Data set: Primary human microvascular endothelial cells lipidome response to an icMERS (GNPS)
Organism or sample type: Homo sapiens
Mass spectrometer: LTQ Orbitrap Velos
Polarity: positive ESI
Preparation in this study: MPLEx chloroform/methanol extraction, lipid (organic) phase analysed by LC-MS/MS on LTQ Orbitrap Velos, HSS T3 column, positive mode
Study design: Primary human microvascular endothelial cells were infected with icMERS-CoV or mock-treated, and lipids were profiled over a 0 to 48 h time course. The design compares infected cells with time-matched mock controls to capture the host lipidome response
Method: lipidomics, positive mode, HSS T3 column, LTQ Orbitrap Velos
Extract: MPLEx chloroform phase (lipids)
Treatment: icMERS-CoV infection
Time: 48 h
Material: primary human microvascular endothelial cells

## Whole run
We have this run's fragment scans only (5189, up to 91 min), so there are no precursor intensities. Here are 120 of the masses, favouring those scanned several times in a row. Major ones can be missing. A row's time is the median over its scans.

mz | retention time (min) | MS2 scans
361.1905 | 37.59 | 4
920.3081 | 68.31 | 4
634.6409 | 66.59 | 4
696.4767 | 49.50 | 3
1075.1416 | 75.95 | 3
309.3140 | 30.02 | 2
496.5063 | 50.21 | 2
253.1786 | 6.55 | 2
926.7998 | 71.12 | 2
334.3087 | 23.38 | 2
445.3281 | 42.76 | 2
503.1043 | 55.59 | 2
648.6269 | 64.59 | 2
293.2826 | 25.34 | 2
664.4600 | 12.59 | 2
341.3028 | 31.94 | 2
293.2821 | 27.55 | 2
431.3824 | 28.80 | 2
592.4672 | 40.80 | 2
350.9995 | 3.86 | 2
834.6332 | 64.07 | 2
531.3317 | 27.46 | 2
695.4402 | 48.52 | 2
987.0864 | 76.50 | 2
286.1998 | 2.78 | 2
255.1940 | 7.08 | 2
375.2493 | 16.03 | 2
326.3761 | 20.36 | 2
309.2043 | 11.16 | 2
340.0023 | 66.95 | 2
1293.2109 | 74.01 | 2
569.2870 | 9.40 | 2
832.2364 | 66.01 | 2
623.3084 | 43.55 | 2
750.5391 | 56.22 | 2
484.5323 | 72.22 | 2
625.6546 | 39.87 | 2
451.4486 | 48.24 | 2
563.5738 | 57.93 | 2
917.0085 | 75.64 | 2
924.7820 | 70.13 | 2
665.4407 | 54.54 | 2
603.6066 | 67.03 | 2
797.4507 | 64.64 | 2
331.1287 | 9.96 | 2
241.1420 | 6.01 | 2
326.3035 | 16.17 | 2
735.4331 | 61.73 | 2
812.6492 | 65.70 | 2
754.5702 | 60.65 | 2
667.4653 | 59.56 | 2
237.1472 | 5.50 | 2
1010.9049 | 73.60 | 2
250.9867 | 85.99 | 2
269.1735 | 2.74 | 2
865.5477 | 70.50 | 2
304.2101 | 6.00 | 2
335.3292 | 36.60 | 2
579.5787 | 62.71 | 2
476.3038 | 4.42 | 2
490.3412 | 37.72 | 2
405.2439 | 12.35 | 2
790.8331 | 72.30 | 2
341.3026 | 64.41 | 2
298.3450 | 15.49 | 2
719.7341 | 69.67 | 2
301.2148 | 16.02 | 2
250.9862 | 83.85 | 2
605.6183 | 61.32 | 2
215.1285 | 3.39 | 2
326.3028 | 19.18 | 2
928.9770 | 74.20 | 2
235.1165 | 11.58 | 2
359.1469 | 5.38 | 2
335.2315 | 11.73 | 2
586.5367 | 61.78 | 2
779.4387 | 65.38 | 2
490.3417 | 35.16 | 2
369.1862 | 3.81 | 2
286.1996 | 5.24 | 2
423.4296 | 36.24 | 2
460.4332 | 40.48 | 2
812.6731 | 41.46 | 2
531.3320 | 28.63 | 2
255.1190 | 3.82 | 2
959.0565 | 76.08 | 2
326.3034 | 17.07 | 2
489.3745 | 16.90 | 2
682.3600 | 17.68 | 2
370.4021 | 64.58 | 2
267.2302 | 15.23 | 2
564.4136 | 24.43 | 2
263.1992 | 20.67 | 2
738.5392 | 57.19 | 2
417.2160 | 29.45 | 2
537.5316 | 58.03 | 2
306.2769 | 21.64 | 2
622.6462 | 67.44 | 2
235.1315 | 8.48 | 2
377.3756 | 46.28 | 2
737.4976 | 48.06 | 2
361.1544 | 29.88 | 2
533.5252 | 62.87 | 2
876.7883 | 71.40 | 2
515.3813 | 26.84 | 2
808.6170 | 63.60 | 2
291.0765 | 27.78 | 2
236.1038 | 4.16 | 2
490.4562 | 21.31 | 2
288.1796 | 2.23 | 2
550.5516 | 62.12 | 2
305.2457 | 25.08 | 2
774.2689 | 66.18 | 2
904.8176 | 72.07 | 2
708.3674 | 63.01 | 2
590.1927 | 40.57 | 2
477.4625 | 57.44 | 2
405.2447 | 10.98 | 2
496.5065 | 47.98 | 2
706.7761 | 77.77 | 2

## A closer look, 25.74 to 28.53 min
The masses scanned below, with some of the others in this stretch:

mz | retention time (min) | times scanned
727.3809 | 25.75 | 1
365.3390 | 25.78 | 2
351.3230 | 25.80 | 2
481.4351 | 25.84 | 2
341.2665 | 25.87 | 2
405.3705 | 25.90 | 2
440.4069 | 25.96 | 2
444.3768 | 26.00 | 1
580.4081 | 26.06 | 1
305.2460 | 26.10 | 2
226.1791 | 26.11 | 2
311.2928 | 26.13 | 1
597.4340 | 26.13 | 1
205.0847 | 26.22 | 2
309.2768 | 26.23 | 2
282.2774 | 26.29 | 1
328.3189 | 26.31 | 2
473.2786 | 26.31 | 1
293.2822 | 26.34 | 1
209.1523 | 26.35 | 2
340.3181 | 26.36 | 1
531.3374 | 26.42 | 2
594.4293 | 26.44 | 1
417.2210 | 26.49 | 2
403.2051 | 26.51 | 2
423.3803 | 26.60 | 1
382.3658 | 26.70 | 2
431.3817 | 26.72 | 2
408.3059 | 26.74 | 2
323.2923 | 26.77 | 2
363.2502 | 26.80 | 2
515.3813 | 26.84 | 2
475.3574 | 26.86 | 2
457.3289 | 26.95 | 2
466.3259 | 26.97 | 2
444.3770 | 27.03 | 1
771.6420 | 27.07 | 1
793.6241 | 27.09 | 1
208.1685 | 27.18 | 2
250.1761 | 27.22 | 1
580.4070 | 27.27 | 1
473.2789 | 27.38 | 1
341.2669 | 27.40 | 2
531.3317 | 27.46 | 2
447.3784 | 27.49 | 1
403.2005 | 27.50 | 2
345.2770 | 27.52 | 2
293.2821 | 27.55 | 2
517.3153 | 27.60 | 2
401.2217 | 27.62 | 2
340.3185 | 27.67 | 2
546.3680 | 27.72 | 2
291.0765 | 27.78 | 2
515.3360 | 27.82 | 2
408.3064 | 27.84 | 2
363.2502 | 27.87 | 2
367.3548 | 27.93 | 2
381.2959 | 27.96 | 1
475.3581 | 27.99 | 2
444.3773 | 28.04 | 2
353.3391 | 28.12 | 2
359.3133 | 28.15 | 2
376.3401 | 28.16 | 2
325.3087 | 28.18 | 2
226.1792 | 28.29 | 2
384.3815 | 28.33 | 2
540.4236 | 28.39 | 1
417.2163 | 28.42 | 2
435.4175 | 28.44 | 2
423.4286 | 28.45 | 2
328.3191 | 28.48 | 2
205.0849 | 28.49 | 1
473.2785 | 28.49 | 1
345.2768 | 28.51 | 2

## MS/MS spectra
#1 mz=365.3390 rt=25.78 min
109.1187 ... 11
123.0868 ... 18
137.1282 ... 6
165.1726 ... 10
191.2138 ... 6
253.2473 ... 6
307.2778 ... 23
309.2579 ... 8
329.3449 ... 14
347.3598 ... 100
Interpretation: The ion is C24H45O2+. A better scan would help confirm this. Much of the strong signal is not assigned to this ion.

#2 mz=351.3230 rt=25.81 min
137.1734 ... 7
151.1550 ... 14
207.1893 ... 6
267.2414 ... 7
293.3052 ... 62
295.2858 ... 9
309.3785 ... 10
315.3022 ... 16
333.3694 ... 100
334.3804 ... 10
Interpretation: The ion is C23H43O2+. A better scan would help confirm this. Much of the strong signal is not assigned to this ion.

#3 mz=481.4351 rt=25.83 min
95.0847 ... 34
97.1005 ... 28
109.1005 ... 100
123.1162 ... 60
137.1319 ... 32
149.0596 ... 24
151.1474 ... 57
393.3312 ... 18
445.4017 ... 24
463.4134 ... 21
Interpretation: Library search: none. Formula candidates: C29H57N2O3+ 0.27. Small ions: 151.1474 C11H19+, 137.1319 C10H17+, 123.1162 C9H15+, 109.1005 C8H13+, 95.0847 C7H11+.

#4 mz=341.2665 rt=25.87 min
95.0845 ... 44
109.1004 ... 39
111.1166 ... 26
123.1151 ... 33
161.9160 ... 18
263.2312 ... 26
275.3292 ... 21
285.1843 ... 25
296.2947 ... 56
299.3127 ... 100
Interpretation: Peaks explained: 111.1166 C8H15+, 109.1004 C8H13+, 95.0845 C7H11+. Tentative composition C20H37O4+.

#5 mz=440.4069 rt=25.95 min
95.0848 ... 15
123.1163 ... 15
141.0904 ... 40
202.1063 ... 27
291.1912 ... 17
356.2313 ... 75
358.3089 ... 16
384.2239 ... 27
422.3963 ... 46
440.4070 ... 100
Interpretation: Fragments: 422.3963 C27H52NO2+, 141.0904 C8H13O2+, 123.1163 C9H15+, 95.0848 C7H11+. Tentative composition C27H54NO3+.

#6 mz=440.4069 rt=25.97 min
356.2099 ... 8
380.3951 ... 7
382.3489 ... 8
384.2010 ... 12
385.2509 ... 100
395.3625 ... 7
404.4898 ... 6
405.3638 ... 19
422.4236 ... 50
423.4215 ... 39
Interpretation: Tentative composition C27H54NO3+. Much of the strong signal is not assigned to this ion.

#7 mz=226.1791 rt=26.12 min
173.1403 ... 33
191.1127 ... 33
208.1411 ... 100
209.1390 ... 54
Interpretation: Tentative composition C13H24NO2+. A better scan would help confirm this. Much of the strong signal is not assigned to this ion.

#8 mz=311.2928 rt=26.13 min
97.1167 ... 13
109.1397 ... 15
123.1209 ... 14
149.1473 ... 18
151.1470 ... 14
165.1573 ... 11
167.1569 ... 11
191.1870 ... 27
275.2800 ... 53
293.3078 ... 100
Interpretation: Tentative composition C20H39O2+. Much of the strong signal is not assigned to this ion.

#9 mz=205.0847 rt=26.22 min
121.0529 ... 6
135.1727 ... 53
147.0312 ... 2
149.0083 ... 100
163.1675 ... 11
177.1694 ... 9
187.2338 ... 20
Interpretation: Tentative composition C12H13O3+. A better scan would help confirm this. Much of the strong signal is not assigned to this ion.

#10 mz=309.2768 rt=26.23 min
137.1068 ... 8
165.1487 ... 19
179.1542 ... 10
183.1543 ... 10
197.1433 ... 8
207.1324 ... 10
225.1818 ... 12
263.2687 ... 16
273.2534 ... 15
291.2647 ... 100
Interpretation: Tentative composition C20H37O2+.

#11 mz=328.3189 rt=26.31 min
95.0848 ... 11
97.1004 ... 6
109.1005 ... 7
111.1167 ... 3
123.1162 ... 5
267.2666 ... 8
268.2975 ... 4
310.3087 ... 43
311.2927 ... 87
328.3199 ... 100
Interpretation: Fragments: 311.2927 C20H39O2+, 310.3087 C20H40NO+. [M+H]+ of C20H41NO2; probably NAE 18:0, CCCCCCCCCCCCCCCCCC(=O)NCCO or a near isomer. Likely class: Organonitrogen compounds.

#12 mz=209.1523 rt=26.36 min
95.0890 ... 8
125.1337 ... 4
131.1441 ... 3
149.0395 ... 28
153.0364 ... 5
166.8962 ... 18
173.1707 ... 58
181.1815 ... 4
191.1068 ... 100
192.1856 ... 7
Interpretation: The ion is C13H21O2+. A better scan would help confirm this. Much of the strong signal is not assigned to this ion.

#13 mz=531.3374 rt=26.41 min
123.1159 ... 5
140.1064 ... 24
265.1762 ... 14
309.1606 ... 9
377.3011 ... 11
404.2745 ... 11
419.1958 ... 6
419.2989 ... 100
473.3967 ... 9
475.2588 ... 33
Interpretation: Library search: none. Formula: undetermined. Small ions: 140.1064 C8H14NO+, 123.1159 C9H15+.

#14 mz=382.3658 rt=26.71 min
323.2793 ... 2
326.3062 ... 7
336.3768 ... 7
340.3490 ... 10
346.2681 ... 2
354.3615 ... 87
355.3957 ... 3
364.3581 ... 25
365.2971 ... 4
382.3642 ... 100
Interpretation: Tentative composition C24H48NO2+. A better scan would help confirm this.

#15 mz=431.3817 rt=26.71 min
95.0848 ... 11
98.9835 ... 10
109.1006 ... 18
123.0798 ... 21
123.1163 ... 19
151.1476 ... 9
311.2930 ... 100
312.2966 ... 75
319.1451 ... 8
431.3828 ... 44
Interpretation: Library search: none. Formula: undetermined. Small ions: 151.1476 C11H19+, 123.1163 C9H15+, 123.0798 C8H11O+, 109.1006 C8H13+, 95.0848 C7H11+.

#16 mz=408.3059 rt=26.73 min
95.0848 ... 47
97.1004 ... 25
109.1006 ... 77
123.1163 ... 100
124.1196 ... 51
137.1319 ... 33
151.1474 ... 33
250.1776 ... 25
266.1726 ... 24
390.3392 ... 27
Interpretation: Tentative composition C22H43NNaO4+. Another ion of the same compound would help confirm this.

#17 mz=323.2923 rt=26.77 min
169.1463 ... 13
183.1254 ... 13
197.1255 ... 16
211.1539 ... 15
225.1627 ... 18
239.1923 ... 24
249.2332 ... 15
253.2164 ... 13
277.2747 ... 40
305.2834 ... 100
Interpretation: The ion is C21H39O2+. Much of the strong signal is not assigned to this ion.

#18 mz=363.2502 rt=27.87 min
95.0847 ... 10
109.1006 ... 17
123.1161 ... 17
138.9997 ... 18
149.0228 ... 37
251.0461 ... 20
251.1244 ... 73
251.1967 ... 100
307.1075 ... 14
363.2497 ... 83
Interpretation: Tentative composition C22H35O4+. The call may need more than this one scan.

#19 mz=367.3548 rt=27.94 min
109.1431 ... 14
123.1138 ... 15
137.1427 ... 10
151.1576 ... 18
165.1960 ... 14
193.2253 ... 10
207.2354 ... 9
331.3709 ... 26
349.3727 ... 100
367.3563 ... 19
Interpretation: The ion is C24H47O2+. A better scan would help confirm this. Much of the strong signal is not assigned to this ion.

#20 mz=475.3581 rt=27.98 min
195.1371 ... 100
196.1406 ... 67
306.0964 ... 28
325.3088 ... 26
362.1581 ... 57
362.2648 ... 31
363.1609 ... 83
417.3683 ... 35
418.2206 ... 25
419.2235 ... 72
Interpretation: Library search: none. Formula: undetermined.

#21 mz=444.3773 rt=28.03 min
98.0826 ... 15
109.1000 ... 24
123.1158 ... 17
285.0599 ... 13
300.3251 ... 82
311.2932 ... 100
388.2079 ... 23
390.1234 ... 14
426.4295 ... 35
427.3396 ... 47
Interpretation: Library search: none. Formula candidates: C24H50N3O4+ 0.32. Small ions: 123.1158 C9H15+, 109.1000 C8H13+.

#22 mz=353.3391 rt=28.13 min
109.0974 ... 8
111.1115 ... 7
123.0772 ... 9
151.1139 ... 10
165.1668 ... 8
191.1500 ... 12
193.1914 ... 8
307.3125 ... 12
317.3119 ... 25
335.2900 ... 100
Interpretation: The ion is C23H45O2+. A better scan would help confirm this. Much of the strong signal is not assigned to this ion.

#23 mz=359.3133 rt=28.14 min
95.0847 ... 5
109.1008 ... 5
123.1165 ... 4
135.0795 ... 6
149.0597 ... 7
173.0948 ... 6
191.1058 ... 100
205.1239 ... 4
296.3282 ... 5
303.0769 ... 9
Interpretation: The ion is C21H43O4+. A better scan would help confirm this.

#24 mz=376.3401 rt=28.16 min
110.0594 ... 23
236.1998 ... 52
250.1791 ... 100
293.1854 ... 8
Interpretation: Tentative composition C21H46NO4+. Another ion of the same compound would help confirm this.

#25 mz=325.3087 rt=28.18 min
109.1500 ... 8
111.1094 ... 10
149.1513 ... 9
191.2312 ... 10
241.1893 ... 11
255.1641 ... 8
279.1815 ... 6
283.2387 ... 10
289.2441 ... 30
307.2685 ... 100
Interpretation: The ion is C21H41O2+. A better scan would help confirm this. Much of the strong signal is not assigned to this ion.

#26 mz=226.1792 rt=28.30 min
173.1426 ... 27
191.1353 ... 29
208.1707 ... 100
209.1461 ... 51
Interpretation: The ion is C13H24NO2+. A better scan would help confirm this.

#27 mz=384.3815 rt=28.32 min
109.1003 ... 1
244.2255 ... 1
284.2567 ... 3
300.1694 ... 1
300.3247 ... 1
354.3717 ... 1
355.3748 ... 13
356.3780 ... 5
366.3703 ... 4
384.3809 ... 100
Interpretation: Fragments: 366.3703 C24H48NO+, 284.2567 C17H34NO2+. Tentative composition C24H50NO2+.

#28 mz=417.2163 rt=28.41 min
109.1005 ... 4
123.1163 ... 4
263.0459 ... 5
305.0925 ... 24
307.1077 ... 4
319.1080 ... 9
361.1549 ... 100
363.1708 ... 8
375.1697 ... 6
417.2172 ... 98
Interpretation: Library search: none. Formula candidates: C24H34O4P+ 0.45. Losses from the precursor: C4H8 to 361.1549.

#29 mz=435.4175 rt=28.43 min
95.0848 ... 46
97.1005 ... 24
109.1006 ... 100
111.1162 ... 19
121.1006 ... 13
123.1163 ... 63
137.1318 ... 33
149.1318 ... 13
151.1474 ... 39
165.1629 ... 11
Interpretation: Tentative composition C29H55O2+. A better scan would help confirm this.

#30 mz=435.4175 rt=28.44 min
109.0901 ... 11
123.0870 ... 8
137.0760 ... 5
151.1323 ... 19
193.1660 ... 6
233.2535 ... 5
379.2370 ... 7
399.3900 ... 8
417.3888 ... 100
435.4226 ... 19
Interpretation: Tentative composition C29H55O2+. A better scan would help confirm this. Much of the strong signal is not assigned to this ion.

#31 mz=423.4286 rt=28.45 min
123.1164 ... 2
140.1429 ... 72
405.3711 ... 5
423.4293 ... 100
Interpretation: [M+H]+ of C27H54N2O; a weak lead is N-(2,2,6,6-tetramethylpiperidin-4-yl)octadecanamide, CCCCCCCCCCCCCCCCCC(=O)NC1CC(C)(C)NC(C)(C)C1 or something close to it. Likely class: Fatty Acyls.

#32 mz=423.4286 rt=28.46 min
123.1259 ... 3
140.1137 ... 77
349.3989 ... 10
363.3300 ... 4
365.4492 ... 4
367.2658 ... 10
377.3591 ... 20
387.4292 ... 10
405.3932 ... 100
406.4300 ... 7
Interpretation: Tentative composition C27H55N2O+.

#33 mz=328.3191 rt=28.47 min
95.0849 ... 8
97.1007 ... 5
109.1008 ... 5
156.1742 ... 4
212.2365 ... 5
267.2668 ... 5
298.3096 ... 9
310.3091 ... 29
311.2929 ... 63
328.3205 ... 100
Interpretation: Assigned product ions: 311.2929 C20H39O2+, 310.3091 C20H40NO+, 298.3096 C19H40NO+. [M+H]+ of C20H41NO2; a weak lead is NAE 18:0, CCCCCCCCCCCCCCCCCC(=O)NCCO or something close to it. Likely class: Organonitrogen compounds.

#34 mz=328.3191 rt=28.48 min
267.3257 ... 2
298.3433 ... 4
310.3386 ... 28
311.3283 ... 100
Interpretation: Tentative composition C20H42NO2+. Much of the strong signal is not assigned to this ion.

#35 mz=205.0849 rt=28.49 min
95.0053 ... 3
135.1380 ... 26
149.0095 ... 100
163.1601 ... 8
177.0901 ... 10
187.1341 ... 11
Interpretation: The ion is C12H13O3+. A better scan would help confirm this. Much of the strong signal is not assigned to this ion.

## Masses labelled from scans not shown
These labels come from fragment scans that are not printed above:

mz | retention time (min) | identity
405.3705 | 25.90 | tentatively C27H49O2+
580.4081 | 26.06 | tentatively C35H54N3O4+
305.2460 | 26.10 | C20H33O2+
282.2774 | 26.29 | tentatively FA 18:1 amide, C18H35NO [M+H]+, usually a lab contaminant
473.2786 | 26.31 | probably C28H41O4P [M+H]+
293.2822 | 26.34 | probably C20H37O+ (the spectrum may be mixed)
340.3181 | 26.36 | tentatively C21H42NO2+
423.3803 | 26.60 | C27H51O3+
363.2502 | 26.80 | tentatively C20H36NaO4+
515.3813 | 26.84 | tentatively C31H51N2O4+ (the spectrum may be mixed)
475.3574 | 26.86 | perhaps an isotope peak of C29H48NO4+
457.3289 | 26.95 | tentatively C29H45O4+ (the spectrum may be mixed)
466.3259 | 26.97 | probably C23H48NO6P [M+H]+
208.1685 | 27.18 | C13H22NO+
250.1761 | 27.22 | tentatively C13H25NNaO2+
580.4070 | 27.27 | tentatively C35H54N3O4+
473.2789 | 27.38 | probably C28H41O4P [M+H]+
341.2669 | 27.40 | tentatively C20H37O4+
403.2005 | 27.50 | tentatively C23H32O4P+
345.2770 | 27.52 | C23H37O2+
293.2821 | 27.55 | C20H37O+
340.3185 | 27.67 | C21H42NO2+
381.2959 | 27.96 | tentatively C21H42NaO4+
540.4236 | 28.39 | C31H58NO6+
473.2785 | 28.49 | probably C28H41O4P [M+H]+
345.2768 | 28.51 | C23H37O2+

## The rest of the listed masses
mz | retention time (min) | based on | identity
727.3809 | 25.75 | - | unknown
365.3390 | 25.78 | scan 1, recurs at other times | probably C24H45O2+ (the spectrum may be mixed) (perhaps background, or a peak's tail)
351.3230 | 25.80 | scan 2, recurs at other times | probably C23H43O2+ (the spectrum may be mixed) (perhaps background, or a peak's tail)
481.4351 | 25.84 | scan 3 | unknown
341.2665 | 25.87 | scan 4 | tentatively C20H37O4+
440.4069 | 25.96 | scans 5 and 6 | tentatively C27H54NO3+
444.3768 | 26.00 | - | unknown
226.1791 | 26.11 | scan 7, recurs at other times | tentatively C13H24NO2+ (the spectrum may be mixed) (perhaps background, or a peak's tail)
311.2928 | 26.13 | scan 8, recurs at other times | tentatively C20H39O2+ (the spectrum may be mixed) (perhaps background, or a peak's tail)
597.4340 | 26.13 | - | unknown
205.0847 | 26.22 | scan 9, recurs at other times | tentatively C12H13O3+ (the spectrum may be mixed) (perhaps background, or a peak's tail)
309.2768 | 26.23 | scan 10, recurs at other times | tentatively C20H37O2+ (perhaps background, or a peak's tail)
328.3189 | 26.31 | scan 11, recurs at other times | likely NAE 18:0 or an isomer, C20H41NO2 [M+H]+ (perhaps background, or a peak's tail)
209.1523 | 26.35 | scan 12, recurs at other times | probably C13H21O2+ (the spectrum may be mixed) (perhaps background, or a peak's tail)
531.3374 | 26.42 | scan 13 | unknown
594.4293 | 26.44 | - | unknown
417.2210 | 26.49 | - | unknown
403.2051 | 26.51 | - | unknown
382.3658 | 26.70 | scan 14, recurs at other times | tentatively C24H48NO2+ (perhaps background, or a peak's tail)
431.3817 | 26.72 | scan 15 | unknown
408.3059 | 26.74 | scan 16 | tentatively C22H43NNaO4+
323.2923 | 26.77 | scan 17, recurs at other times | probably C21H39O2+ (the spectrum may be mixed) (perhaps background, or a peak's tail)
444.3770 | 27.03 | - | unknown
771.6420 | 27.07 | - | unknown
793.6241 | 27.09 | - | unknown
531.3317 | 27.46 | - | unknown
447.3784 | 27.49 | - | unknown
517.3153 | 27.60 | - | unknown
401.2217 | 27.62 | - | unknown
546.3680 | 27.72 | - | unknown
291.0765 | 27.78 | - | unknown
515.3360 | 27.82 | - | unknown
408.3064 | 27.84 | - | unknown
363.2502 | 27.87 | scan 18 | tentatively C22H35O4+
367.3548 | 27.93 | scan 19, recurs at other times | probably C24H47O2+ (the spectrum may be mixed) (perhaps background, or a peak's tail)
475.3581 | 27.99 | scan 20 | unknown
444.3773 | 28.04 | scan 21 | unknown
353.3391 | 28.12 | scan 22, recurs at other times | probably C23H45O2+ (the spectrum may be mixed) (perhaps background, or a peak's tail)
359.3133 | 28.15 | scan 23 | probably C21H43O4+
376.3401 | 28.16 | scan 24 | tentatively C21H46NO4+
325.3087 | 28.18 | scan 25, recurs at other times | probably C21H41O2+ (the spectrum may be mixed) (perhaps background, or a peak's tail)
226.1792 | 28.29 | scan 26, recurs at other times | probably C13H24NO2+ (perhaps background, or a peak's tail)
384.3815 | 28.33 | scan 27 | tentatively C24H50NO2+
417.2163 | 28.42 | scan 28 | unknown
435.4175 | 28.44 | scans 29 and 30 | tentatively C29H55O2+
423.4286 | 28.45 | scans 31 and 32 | tentatively N-(2,2,6,6-tetramethylpiperidin-4-yl)octadecanamide or an isomer, C27H54N2O [M+H]+, usually a lab contaminant
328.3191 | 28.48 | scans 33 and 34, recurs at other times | tentatively NAE 18:0 or an isomer, C20H41NO2 [M+H]+ (perhaps background, or a peak's tail)
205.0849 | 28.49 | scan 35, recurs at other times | probably C12H13O3+ (the spectrum may be mixed) (perhaps background, or a peak's tail)